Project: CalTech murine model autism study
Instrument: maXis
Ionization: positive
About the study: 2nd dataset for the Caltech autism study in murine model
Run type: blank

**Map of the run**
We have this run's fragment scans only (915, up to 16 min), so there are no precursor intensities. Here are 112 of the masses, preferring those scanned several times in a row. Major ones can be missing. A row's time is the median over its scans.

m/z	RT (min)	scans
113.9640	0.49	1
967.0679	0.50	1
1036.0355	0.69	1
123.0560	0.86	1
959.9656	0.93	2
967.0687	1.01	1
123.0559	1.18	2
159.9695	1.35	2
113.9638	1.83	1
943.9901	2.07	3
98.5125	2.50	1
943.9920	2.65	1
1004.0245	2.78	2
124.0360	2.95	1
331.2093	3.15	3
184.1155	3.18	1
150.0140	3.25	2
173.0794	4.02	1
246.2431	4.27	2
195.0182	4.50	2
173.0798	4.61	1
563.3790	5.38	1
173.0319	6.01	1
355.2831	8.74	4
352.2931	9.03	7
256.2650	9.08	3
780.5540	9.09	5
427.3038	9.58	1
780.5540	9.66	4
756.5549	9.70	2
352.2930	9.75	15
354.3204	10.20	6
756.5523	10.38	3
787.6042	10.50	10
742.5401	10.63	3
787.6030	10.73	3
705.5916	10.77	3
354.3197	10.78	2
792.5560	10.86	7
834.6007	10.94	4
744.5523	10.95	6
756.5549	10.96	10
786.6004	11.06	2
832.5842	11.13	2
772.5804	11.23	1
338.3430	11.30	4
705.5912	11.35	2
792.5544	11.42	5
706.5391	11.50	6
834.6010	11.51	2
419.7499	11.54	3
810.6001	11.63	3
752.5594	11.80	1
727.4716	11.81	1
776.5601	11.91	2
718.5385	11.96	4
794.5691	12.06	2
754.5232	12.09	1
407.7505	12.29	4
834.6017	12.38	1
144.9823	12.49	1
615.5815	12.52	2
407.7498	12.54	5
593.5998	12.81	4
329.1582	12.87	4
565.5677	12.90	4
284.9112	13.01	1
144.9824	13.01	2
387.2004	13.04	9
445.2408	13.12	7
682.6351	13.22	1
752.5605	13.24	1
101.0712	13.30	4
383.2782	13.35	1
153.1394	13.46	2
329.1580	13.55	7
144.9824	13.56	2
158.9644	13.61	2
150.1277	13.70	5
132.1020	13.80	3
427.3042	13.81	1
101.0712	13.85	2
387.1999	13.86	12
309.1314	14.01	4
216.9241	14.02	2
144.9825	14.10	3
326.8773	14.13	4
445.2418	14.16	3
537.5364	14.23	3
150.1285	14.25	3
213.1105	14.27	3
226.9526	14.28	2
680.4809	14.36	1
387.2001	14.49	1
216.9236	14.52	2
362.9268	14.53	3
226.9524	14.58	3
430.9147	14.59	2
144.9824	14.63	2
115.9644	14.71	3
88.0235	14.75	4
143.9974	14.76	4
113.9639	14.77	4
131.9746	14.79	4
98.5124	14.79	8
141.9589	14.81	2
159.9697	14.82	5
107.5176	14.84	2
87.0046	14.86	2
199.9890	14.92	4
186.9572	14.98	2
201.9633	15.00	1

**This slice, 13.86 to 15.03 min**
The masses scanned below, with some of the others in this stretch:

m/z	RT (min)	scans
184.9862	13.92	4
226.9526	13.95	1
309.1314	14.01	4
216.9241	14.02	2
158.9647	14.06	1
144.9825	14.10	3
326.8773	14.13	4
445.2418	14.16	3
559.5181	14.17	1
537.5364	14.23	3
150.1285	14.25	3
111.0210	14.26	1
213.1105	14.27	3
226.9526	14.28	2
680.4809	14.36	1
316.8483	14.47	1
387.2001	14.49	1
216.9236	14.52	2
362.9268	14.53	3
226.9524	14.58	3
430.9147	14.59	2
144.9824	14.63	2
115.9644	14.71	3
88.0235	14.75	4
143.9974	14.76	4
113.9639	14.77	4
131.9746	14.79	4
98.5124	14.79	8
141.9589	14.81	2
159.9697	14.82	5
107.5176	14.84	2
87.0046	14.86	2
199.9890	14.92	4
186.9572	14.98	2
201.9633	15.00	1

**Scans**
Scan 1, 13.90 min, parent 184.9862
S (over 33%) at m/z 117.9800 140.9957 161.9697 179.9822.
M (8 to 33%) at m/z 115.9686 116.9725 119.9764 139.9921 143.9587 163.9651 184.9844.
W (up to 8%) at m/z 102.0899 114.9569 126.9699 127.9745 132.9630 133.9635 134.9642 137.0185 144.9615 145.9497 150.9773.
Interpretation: Reads as inorganic or metal-containing ion. Estimated probability 0.80.

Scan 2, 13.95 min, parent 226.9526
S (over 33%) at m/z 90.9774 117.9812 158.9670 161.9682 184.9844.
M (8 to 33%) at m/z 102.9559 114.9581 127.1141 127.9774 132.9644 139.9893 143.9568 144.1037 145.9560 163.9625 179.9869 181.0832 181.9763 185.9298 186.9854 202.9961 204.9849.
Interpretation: Reads as salt cluster ion. Estimated probability 0.80.

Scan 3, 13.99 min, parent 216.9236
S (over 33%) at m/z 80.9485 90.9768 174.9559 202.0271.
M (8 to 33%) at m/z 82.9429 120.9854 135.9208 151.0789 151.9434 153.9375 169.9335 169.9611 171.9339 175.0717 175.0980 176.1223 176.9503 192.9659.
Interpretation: Probably not a sample metabolite as such: salt cluster ion, C2O2ClF3Na3+. This scan alone may not settle the call. Estimated probability 0.95.

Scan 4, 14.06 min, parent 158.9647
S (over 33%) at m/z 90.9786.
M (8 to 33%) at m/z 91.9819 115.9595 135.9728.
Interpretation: Reads as salt cluster ion. Estimated probability 0.80.

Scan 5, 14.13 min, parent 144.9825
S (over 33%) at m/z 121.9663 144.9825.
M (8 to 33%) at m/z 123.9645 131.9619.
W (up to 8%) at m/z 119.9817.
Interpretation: Reads as inorganic or metal-containing ion. Estimated probability 0.80.

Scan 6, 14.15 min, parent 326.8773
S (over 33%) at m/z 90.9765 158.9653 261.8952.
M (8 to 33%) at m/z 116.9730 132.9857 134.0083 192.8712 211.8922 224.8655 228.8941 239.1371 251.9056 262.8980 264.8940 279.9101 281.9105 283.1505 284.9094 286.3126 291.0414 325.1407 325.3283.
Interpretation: Reads as inorganic or metal-containing ion. This scan alone may not settle the call. Estimated probability 0.58.

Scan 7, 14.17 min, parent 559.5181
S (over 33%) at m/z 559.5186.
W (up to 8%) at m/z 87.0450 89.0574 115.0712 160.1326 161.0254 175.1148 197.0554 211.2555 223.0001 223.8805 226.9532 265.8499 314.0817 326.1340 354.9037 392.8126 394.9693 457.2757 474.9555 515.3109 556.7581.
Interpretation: Composition C34H68N2NaO2+; not identified further. This ion alone may not settle the call.

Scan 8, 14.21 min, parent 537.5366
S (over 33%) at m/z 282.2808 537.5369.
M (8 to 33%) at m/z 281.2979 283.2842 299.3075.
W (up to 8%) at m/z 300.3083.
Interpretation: [M+H]+ of C34H68N2O2; a weak lead is N-[2-(hexadecanoylamino)ethyl]hexadecanamide, CCCCCCCCCCCCCCCC(=O)NCCNC(=O)CCCCCCCCCCCCCCC or something close to it. Estimated probability 0.51. Class: Fatty Acyls.
Peaks:
m/z 282.2808 C18H36NO+
m/z 299.3075 C18H39N2O+
m/z 537.5369 precursor
Ranked candidates for C34H68N2O2 [M+H]+:
0.40 N-[2-(hexadecanoylamino)ethyl]hexadecanamide, CCCCCCCCCCCCCCCC(=O)NCCNC(=O)CCCCCCCCCCCCCCC
0.60 other

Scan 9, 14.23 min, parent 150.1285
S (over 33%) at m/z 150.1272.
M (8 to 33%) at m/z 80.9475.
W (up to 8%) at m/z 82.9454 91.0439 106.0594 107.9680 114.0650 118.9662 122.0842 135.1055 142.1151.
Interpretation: Ion formula probably C10H16N+. This scan alone may not settle the call.

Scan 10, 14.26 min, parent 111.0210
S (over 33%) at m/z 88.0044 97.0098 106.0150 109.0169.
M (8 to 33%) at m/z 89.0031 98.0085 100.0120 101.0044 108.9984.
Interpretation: Composition C2H8O3P+; not identified further. This scan alone may not settle the call. Some main peaks are unassigned, so the spectrum may be mixed.

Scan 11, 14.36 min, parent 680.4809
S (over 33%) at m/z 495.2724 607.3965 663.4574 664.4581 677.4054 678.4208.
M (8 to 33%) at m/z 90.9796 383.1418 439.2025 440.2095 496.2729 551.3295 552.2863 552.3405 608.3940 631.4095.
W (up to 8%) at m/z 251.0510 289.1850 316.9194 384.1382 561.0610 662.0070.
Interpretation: Ion formula probably C42H67NO4P+. Estimated probability 0.58.
Peaks:
m/z 383.1418 C22H24O4P+
m/z 384.1382 C21H23NO4P+
m/z 439.2025 C26H32O4P+
m/z 551.3295 C34H48O4P+
m/z 663.4574 C42H64O4P+

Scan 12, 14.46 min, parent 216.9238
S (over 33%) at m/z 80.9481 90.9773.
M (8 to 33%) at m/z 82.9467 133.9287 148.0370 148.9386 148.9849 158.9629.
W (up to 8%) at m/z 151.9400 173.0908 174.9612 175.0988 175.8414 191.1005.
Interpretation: Probably not a sample metabolite as such: salt cluster ion, C2H2O4ClNa4+. Estimated probability 0.97.

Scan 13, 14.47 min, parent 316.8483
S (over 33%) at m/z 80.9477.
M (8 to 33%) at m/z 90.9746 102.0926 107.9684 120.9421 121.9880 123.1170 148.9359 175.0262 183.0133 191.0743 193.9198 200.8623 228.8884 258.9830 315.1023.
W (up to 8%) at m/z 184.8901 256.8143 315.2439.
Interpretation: Reads as inorganic or metal-containing ion. This scan alone may not settle the call. Estimated probability 0.72.

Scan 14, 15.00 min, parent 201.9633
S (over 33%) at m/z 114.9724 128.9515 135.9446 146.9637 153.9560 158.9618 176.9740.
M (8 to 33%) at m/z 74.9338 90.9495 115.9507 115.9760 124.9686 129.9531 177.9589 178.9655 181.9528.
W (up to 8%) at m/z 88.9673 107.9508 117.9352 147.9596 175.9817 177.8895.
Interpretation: Reads as inorganic or metal-containing ion. Estimated probability 0.80.

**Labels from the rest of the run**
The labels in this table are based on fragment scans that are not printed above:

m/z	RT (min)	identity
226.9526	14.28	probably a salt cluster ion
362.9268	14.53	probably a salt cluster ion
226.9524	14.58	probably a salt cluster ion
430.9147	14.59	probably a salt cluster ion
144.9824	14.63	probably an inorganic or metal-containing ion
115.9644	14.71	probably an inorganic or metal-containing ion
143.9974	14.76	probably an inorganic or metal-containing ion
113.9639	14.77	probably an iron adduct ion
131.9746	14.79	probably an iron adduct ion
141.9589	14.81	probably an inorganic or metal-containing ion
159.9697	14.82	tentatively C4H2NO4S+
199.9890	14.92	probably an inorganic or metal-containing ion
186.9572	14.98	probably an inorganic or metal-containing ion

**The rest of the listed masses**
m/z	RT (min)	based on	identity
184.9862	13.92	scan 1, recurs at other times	probably an inorganic or metal-containing ion (perhaps background, or a peak's tail)
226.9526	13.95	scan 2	probably a salt cluster ion
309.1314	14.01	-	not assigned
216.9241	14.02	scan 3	probably a salt cluster ion
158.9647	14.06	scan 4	probably a salt cluster ion
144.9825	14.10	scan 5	probably an inorganic or metal-containing ion
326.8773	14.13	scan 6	probably an inorganic or metal-containing ion
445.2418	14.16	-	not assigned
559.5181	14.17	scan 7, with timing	probably [M+Na]+ of the molecule that gives 537.5364 (tentatively N-[2-(hexadecanoylamino)ethyl]hexadecanamide or an isomer), usually a lab contaminant
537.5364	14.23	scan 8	tentatively N-[2-(hexadecanoylamino)ethyl]hexadecanamide or an isomer, C34H68N2O2 [M+H]+, usually a lab contaminant
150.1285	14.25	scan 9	tentatively C10H16N+
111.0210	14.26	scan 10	probably C2H8O3P+ (the spectrum may be mixed)
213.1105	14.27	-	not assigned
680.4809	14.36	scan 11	tentatively C42H67NO4P+
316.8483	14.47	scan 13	probably an inorganic or metal-containing ion
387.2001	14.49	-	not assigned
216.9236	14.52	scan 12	probably a salt cluster ion
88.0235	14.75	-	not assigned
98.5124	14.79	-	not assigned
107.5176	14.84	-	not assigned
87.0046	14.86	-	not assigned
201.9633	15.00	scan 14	probably an inorganic or metal-containing ion

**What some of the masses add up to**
- At 14.23 min, 2 masses probably come from one molecule, tentatively N-[2-(hexadecanoylamino)ethyl]hexadecanamide or an isomer (C34H68N2O2), usually a lab contaminant: 537.5364 [M+H]+ and 559.5181 [M+Na]+.